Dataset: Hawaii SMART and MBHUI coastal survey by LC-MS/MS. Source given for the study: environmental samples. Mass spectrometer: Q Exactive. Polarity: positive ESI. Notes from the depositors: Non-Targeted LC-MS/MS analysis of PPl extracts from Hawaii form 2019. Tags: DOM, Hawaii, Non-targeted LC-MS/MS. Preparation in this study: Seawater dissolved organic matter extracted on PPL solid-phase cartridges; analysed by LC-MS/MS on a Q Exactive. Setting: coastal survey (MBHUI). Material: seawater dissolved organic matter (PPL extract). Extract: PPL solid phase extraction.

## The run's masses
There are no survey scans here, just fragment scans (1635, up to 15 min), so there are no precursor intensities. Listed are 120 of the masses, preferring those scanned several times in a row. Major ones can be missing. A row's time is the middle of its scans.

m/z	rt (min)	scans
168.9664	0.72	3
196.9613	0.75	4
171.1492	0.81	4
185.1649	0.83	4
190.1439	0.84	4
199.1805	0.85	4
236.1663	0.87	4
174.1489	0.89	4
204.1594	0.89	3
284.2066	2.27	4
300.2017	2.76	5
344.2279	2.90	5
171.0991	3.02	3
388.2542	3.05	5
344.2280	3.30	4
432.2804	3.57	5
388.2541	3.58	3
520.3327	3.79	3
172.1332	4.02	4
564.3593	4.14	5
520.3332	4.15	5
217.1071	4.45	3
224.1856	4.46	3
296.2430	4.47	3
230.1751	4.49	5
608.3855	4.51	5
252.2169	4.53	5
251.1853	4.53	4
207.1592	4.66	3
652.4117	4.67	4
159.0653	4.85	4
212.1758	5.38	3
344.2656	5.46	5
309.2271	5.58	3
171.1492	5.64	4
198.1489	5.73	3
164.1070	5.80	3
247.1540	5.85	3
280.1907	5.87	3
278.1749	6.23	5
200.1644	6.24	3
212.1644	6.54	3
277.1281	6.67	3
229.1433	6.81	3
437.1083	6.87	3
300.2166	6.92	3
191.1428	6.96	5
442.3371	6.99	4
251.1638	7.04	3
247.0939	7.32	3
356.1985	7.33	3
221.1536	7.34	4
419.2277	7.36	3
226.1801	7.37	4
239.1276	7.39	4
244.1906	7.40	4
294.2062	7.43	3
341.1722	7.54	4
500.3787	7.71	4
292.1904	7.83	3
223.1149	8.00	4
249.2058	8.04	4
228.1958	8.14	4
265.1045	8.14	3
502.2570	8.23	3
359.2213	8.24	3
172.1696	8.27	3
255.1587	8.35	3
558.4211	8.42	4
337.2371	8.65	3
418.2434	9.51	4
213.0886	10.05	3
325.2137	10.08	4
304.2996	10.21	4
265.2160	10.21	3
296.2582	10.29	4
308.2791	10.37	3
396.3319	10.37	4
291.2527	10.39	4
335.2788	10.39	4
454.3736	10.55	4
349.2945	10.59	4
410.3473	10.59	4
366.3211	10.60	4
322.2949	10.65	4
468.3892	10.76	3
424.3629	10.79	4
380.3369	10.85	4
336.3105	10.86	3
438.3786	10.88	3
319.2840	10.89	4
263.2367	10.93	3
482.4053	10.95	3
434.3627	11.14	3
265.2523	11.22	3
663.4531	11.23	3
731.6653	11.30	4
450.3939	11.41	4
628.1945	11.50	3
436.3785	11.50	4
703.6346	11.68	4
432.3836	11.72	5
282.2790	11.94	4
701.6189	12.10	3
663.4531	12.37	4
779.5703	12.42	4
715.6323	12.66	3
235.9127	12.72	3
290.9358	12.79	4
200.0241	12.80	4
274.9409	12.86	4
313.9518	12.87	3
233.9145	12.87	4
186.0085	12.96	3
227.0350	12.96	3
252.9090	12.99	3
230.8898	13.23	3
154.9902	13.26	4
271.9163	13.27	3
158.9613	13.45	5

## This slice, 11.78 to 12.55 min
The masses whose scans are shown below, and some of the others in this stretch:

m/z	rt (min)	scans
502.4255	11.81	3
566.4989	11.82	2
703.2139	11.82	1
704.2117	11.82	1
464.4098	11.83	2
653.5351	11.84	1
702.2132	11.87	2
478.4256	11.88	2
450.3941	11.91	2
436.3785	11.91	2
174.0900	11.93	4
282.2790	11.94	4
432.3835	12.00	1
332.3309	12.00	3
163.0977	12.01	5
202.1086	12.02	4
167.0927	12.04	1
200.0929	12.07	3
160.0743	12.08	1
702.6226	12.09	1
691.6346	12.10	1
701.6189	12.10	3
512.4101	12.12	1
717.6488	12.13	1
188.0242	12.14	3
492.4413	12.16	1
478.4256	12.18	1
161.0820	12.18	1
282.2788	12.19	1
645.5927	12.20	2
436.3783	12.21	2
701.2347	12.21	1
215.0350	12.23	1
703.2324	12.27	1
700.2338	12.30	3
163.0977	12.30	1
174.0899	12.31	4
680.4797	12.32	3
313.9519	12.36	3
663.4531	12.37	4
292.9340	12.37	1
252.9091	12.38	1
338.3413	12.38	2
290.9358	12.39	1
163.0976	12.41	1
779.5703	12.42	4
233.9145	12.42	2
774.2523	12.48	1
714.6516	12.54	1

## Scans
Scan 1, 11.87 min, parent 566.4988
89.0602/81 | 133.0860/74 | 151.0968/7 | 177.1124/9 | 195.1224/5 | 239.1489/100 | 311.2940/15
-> Small ions: 151.0968 C6H15O4+, 133.0860 C6H13O3+, 89.0602 C4H9O2+.

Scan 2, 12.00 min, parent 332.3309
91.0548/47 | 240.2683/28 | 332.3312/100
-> Tentatively Benzyl-dimethyl-tetradecylammonium, CCCCCCCCCCCCCC[N+](C)(C)Cc1ccccc1 or a related isomer (C23H42N, [M]+).
Peak assignments:
332.3312 = C23H42N+ precursor
240.2683 = C16H34N+ (loss of C7H8)
91.0548 = C7H7+

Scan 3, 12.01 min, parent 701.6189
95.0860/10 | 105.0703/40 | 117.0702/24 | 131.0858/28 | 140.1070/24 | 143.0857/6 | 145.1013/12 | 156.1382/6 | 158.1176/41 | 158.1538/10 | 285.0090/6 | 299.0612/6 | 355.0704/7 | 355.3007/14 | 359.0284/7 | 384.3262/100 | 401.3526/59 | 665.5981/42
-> Tentatively CCCCCCC(O)CCCCCCCCCCC(=O)NCc1cccc(CNC(=O)CCCCCCCCCCC(O)CCCCCC)c1 or a related isomer (C44H80N2O4, [M+H]+).
Peak assignments:
665.5981 = C44H77N2O2+ (loss of 2 H2O)
401.3526 = C26H45N2O+
384.3262 = C26H42NO+
355.3007 = C25H39O+
158.1538 = C9H20NO+
158.1176 = C8H16NO2+
156.1382 = C9H18NO+
145.1013 = C11H13+
143.0857 = C11H11+
140.1070 = C8H14NO+
131.0858 = C10H11+
117.0702 = C9H9+
105.0703 = C8H9+
95.0860 = C7H11+

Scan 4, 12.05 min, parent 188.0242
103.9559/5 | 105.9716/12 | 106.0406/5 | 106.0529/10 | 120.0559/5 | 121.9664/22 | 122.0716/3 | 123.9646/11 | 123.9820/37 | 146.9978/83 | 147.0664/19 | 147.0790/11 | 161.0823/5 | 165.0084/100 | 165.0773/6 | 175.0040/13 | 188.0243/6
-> Likely iron adduct ion: FeC5H12N2O2+. This scan alone may not settle the call.

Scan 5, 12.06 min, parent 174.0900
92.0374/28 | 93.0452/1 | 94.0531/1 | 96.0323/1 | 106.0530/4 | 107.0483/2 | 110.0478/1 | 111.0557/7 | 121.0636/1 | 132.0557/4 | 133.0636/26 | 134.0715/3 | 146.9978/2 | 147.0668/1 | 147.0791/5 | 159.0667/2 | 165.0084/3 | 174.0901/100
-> Precursor loses HCN to 147.0791. Small ions: 159.0667 C8H7N4+, 134.0715 C7H8N3+, 132.0557 C7H6N3+.

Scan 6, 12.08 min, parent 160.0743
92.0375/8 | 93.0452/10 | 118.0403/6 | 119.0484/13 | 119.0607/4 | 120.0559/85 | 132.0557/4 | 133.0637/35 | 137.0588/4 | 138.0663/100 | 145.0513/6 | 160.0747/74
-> Precursor loses HCN to 133.0637. Small ions: 145.0513 C7H5N4+, 120.0559 C6H6N3+, 118.0403 C6H4N3+, 93.0452 C5H5N2+.

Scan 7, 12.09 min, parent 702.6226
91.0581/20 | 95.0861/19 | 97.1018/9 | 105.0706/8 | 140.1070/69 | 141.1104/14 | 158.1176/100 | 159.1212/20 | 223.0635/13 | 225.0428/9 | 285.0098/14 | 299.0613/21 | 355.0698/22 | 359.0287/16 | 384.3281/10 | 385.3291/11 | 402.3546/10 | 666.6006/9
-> Ion C44H81N2O4+, likely [M+H]+ of C44H80N2O4; structure open. The selected precursor is its M+1 isotope peak.

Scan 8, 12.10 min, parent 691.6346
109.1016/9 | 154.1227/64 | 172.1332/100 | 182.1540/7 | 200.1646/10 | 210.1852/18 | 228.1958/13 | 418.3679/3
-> Tentative formulas, best first: C43H83N2O4+ 0.59. If C43H83N2O4+: peaks explained: 228.1958 C13H26NO2+, 210.1852 C13H24NO+, 200.1646 C11H22NO2+, 182.1540 C11H20NO+, 172.1332 C9H18NO2+, 154.1227 C9H16NO+, 109.1016 C8H13+.

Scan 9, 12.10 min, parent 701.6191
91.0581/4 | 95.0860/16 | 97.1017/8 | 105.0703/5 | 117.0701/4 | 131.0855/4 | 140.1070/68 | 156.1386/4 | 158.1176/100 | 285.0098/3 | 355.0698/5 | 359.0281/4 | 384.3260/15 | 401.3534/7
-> Ion C44H81N2O4+, likely [M+H]+ of C44H80N2O4; structure open.
Structure candidates for C44H80N2O4 [M+H]+, most likely first:
0.14 CCCCCCCCCCCCCCC(O)CCC(=O)NCc1cccc(CNC(=O)CCC(O)CCCCCCCCCCCCCC)c1
0.06 CCCCCCCCCCCCCCC(O)CCC(=O)NCc1ccc(CNC(=O)CCC(O)CCCCCCCCCCCCCC)cc1
0.04 CCCCCCC(O)CCCCCCCCCCC(=O)NCc1cccc(CNC(=O)CCCCCCCCCCC(O)CCCCCC)c1
0.04 CCCCCCCCCCCCCCC(O)CCC(=O)NCc1ccccc1CNC(=O)CCC(O)CCCCCCCCCCCCCC
0.72 other
Peak assignments:
401.3534 = C26H45N2O+
384.3260 = C26H42NO+
158.1176 = C8H16NO2+
140.1070 = C8H14NO+
131.0855 = C10H11+
105.0703 = C8H9+
97.1017 = C7H13+
95.0860 = C7H11+

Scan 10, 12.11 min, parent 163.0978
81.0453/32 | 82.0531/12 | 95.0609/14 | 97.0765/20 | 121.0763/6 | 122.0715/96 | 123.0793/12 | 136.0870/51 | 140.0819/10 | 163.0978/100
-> Composition C8H11N4+; not identified further.
Peak assignments:
163.0978 = C8H11N4+ precursor
136.0870 = C7H10N3+ (loss of HCN)
123.0793 = C6H9N3+•
122.0715 = C6H8N3+ (loss of C2H3N)
121.0763 = C7H9N2+ (loss of CH2N2)
97.0765 = C5H9N2+ (loss of C3H2N2)
95.0609 = C5H7N2+ (loss of C3H4N2)
81.0453 = C4H5N2+ (loss of C4H6N2)

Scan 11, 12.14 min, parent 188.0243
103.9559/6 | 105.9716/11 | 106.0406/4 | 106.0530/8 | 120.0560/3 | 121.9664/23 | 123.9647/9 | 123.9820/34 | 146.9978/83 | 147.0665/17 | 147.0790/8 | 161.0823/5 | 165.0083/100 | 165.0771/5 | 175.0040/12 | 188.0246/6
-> Likely iron adduct ion: FeC5H12N2O2+. This scan alone may not settle the call.

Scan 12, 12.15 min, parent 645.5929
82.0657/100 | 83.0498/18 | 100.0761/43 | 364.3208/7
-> Ion formula probably C41H77N2O3+.
Structure candidates for C41H76N2O3 [M+H]+, most likely first:
0.14 CCCCCCCCC=CCCCCCCCC(=O)NC(CCC(C)=O)NC(=O)CCCCCCCC=CCCCCCCCC (in silico)
0.86 other
Peak assignments:
364.3208 = C23H42NO2+
100.0761 = C5H10NO+
83.0498 = C5H7O+
82.0657 = C5H8N+

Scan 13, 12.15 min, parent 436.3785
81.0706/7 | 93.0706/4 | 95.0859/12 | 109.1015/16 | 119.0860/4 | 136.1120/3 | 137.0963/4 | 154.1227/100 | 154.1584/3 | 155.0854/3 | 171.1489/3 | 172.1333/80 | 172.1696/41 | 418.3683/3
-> Ion C27H50NO3+, likely [M+H]+ of C27H49NO3; structure open.
Peak assignments:
172.1696 = C10H22NO+
172.1333 = C9H18NO2+
154.1227 = C9H16NO+
119.0860 = C9H11+
109.1015 = C8H13+
95.0859 = C7H11+
81.0706 = C6H9+

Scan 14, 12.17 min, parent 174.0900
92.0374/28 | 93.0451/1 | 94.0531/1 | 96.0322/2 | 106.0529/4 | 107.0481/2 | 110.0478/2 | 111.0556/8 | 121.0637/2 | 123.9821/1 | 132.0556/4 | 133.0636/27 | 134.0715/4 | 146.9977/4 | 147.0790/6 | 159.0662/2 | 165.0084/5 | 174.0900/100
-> Precursor loses HCN to 147.0790. Small ions: 134.0715 C7H8N3+, 132.0556 C7H6N3+.

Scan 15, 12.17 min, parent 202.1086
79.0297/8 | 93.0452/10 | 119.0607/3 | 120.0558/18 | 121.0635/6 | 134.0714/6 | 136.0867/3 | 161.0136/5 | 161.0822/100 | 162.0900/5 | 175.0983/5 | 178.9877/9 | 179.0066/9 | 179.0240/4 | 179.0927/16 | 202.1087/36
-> Composition C10H12N5+; not identified further.
Peak assignments:
202.1087 = C10H12N5+ precursor
175.0983 = C9H11N4+ (loss of HCN)
161.0822 = C8H9N4+ (loss of C2H3N)
134.0714 = C7H8N3+ (loss of C3H4N2)
120.0558 = C6H6N3+ (loss of C4H6N2)
93.0452 = C5H5N2+ (loss of C5H7N3)
79.0297 = C4H3N2+ (loss of C6H9N3)

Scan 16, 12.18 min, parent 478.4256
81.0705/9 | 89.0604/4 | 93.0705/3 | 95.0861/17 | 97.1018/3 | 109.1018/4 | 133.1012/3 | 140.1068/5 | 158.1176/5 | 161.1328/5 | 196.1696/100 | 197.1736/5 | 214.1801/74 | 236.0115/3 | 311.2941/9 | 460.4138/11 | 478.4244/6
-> Composition C30H56NO3+; not identified further. Likely class: Fatty Acyls.
Peak assignments:
478.4244 = C30H56NO3+ precursor
311.2941 = C20H39O2+ (loss of C10H17NO)
214.1801 = C12H24NO2+
196.1696 = C12H22NO+
161.1328 = C12H17+
158.1176 = C8H16NO2+
140.1068 = C8H14NO+
95.0861 = C7H11+
81.0705 = C6H9+

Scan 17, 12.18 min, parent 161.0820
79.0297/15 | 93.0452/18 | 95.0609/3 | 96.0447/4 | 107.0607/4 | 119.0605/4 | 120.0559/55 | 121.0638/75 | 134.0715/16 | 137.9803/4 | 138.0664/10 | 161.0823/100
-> Composition C8H9N4+; not identified further.
Peak assignments:
161.0823 = C8H9N4+ precursor
134.0715 = C7H8N3+ (loss of HCN)
121.0638 = C6H7N3+•
120.0559 = C6H6N3+ (loss of C2H3N)
119.0605 = C7H7N2+ (loss of CH2N2)
107.0607 = C6H7N2+ (loss of C2H2N2)
95.0609 = C5H7N2+ (loss of C3H2N2)
93.0452 = C5H5N2+ (loss of C3H4N2)
79.0297 = C4H3N2+ (loss of C4H6N2)

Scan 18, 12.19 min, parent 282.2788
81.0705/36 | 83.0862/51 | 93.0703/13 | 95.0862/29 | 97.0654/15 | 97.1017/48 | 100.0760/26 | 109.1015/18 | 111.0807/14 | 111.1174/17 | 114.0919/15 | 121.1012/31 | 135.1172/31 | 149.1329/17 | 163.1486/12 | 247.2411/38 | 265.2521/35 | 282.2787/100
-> Composition C18H36NO+; not identified further. Likely class: Fatty Acyls. Possibly formed in the source.
Peak assignments:
282.2787 = C18H36NO+ precursor
265.2521 = C18H33O+ (loss of NH3)
149.1329 = C11H17+
135.1172 = C10H15+
121.1012 = C9H13+
114.0919 = C6H12NO+ (loss of C12H24)
111.1174 = C8H15+ (loss of C10H21NO)
111.0807 = C7H11O+ (loss of C11H25N)
109.1015 = C8H13+ (loss of C10H23NO)
100.0760 = C5H10NO+ (loss of C13H26)
97.1017 = C7H13+ (loss of C11H23NO)
97.0654 = C6H9O+ (loss of C12H27N)
95.0862 = C7H11+ (loss of C11H25NO)
93.0703 = C7H9+
83.0862 = C6H11+ (loss of C12H25NO)
81.0705 = C6H9+

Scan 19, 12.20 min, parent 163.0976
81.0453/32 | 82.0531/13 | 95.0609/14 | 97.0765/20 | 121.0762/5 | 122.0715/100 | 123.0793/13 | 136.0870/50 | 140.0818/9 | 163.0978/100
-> Composition C8H11N4+; not identified further.
Peak assignments:
163.0978 = C8H11N4+ precursor
136.0870 = C7H10N3+ (loss of HCN)
123.0793 = C6H9N3+•
122.0715 = C6H8N3+ (loss of C2H3N)
121.0762 = C7H9N2+ (loss of CH2N2)
97.0765 = C5H9N2+ (loss of C3H2N2)
95.0609 = C5H7N2+ (loss of C3H4N2)
81.0453 = C4H5N2+ (loss of C4H6N2)

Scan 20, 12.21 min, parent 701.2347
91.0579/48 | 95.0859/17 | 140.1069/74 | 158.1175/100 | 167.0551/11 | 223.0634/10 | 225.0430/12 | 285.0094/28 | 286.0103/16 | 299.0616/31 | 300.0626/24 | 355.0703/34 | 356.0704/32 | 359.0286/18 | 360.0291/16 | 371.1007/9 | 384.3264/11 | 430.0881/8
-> Small ions: 95.0859 C7H11+.

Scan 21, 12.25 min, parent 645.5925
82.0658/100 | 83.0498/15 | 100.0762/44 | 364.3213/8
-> Ion formula probably C41H77N2O3+.
Structure candidates for C41H76N2O3 [M+H]+, most likely first:
0.14 CCCCCCCCC=CCCCCCCCC(=O)NC(CCC(C)=O)NC(=O)CCCCCCCC=CCCCCCCCC (in silico)
0.86 other
Peak assignments:
364.3213 = C23H42NO2+
100.0762 = C5H10NO+
83.0498 = C5H7O+
82.0658 = C5H8N+

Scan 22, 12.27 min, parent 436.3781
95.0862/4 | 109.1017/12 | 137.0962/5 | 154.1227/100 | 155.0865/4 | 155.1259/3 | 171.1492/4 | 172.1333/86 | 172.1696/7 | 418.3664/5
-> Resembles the [M+H]+ spectrum of FA 18:1 amide of gamma-aminobutyric acid (m/z 368.3159); the precursor differs by +C5H8. (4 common, 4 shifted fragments) Formula C27H49NO3, [M+H]+. The formula is firmer than the structure.
Peak assignments:
172.1333 = C9H18NO2+
154.1227 = C9H16NO+
109.1017 = C8H13+
95.0862 = C7H11+

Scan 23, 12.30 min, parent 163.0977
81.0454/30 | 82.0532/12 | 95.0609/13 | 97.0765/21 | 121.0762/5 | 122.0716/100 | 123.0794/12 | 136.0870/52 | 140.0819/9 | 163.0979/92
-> Composition C8H11N4+; not identified further.
Peak assignments:
163.0979 = C8H11N4+ precursor
136.0870 = C7H10N3+ (loss of HCN)
123.0794 = C6H9N3+•
122.0716 = C6H8N3+ (loss of C2H3N)
121.0762 = C7H9N2+ (loss of CH2N2)
97.0765 = C5H9N2+ (loss of C3H2N2)
95.0609 = C5H7N2+ (loss of C3H4N2)
81.0454 = C4H5N2+ (loss of C4H6N2)

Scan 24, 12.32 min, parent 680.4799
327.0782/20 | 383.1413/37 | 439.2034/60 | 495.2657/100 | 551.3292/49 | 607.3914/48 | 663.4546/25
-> [M+NH4]+ of C42H63O4P, probably Tris(2,4-di-tert-butylphenyl)phosphate, CC(C)(C)c1ccc(OP(=O)(Oc2ccc(C(C)(C)C)cc2C(C)(C)C)Oc2ccc(C(C)(C)C)cc2C(C)(C)C)c(C(C)(C)C)c1. Likely class: Organic phosphoric acids and derivatives.
Structure candidates for C42H63O4P [M+NH4]+, most likely first:
0.84 Tris(2,4-di-tert-butylphenyl)phosphate, CC(C)(C)c1ccc(OP(=O)(Oc2ccc(C(C)(C)C)cc2C(C)(C)C)Oc2ccc(C(C)(C)C)cc2C(C)(C)C)c(C(C)(C)C)c1
0.16 other
Peak assignments:
663.4546 = C42H64O4P+ (loss of NH3)
607.3914 = C38H56O4P+ (loss of C4H11N)
551.3292 = C34H48O4P+ (loss of C8H19N)
495.2657 = C30H40O4P+ (loss of C12H27N)
439.2034 = C26H32O4P+
383.1413 = C22H24O4P+
327.0782 = C18H16O4P+

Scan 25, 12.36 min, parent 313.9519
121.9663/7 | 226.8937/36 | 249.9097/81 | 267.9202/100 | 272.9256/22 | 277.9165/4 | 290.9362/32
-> Likely inorganic or metal-containing ion.

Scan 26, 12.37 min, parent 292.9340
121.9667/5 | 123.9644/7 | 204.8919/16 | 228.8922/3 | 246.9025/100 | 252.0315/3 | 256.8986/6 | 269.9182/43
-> Likely inorganic or metal-containing ion.

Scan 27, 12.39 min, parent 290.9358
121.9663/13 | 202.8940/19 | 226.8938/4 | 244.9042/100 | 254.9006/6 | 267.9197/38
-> Likely inorganic or metal-containing ion.

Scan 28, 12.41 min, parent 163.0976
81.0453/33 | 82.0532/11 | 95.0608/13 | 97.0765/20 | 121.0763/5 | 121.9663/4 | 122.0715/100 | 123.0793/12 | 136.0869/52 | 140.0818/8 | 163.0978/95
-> Composition C8H11N4+; not identified further.
Peak assignments:
163.0978 = C8H11N4+ precursor
136.0869 = C7H10N3+ (loss of HCN)
123.0793 = C6H9N3+•
122.0715 = C6H8N3+ (loss of C2H3N)
121.0763 = C7H9N2+ (loss of CH2N2)
97.0765 = C5H9N2+ (loss of C3H2N2)
95.0608 = C5H7N2+ (loss of C3H4N2)
81.0453 = C4H5N2+ (loss of C4H6N2)

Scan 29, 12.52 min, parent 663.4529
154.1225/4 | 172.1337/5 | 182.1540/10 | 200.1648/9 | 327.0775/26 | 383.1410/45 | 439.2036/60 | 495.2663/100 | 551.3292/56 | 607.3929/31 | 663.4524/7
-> Comes out with scan 24, and together they fit one molecule, C42H63O4P, as [M+NH4]+ there and [M+H]+ here. Level 3: C42H63O4P | [M+H]+ | Tris(2,4-di-tert-butylphenyl)phosphate or isomer | CC(C)(C)c1ccc(OP(=O)(Oc2ccc(C(C)(C)C)cc2C(C)(C)C)Oc2ccc(C(C)(C)C)cc2C(C)(C)C)c(C(C)(C)C)c1.
Peak assignments:
663.4524 = C42H64O4P+ precursor
607.3929 = C38H56O4P+ (loss of C4H8)
551.3292 = C34H48O4P+ (loss of C8H16)
495.2663 = C30H40O4P+ (loss of C12H24)
439.2036 = C26H32O4P+
383.1410 = C22H24O4P+

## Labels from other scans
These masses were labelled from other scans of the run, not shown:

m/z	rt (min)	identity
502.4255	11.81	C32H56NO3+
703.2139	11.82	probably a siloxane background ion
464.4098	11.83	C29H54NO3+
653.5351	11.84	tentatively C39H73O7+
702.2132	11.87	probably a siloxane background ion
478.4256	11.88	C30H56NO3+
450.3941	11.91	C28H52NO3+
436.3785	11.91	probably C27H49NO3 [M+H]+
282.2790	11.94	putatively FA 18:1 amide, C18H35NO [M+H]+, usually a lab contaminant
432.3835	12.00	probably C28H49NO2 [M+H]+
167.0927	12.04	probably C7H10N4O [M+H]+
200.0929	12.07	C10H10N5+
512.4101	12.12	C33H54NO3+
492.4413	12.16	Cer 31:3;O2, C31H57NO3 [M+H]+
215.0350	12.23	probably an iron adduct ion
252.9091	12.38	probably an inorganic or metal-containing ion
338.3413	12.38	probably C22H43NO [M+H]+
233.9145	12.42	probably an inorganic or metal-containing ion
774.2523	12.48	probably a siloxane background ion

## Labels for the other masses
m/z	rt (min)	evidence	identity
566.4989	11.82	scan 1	unassigned
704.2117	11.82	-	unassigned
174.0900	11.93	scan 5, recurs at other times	unassigned (perhaps background, or a peak's tail)
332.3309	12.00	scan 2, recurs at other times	tentatively Benzyl-dimethyl-tetradecylammonium or an isomer, C23H42N [M]+, usually a lab contaminant (perhaps background, or a peak's tail)
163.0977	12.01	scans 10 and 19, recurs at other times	C8H11N4+ (perhaps background, or a peak's tail)
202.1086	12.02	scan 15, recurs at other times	C10H12N5+ (perhaps background, or a peak's tail)
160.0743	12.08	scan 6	unassigned
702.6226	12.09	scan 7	perhaps an isotope peak of C44H81N2O4+
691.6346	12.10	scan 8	unassigned
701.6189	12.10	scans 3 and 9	tentatively CCCCCCC(O)CCCCCCCCCCC(=O)NCc1cccc(CNC(=O)CCCCCCCCCCC(O)CCCCCC)c1 or an isomer, C44H80N2O4 [M+H]+, usually a lab contaminant
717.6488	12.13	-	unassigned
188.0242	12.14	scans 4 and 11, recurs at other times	probably an iron adduct ion (perhaps background, or a peak's tail)
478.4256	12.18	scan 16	C30H56NO3+
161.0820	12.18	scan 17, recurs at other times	C8H9N4+ (perhaps background, or a peak's tail)
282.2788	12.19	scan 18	C18H36NO+
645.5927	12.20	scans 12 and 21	tentatively C41H77N2O3+
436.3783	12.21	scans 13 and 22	probably C27H49NO3 [M+H]+
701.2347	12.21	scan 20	unassigned
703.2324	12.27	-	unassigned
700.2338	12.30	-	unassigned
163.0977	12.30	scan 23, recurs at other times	C8H11N4+ (perhaps background, or a peak's tail)
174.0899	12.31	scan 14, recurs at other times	unassigned (perhaps background, or a peak's tail)
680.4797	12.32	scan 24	likely Tris(2,4-di-tert-butylphenyl)phosphate, C42H63O4P [M+NH4]+, usually a lab contaminant
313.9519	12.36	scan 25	probably an inorganic or metal-containing ion
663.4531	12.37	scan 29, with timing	probably [M+H]+ of the molecule that gives 680.4797 (likely Tris(2,4-di-tert-butylphenyl)phosphate), usually a lab contaminant
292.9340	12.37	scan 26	probably an inorganic or metal-containing ion
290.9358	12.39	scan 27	probably an inorganic or metal-containing ion
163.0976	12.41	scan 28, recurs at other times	C8H11N4+ (perhaps background, or a peak's tail)
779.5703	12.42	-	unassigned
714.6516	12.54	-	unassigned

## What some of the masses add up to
- At 12.32 min, 2 masses probably come from one molecule, likely Tris(2,4-di-tert-butylphenyl)phosphate (C42H63O4P), usually a lab contaminant: 680.4797 [M+NH4]+ and 663.4531 [M+H]+.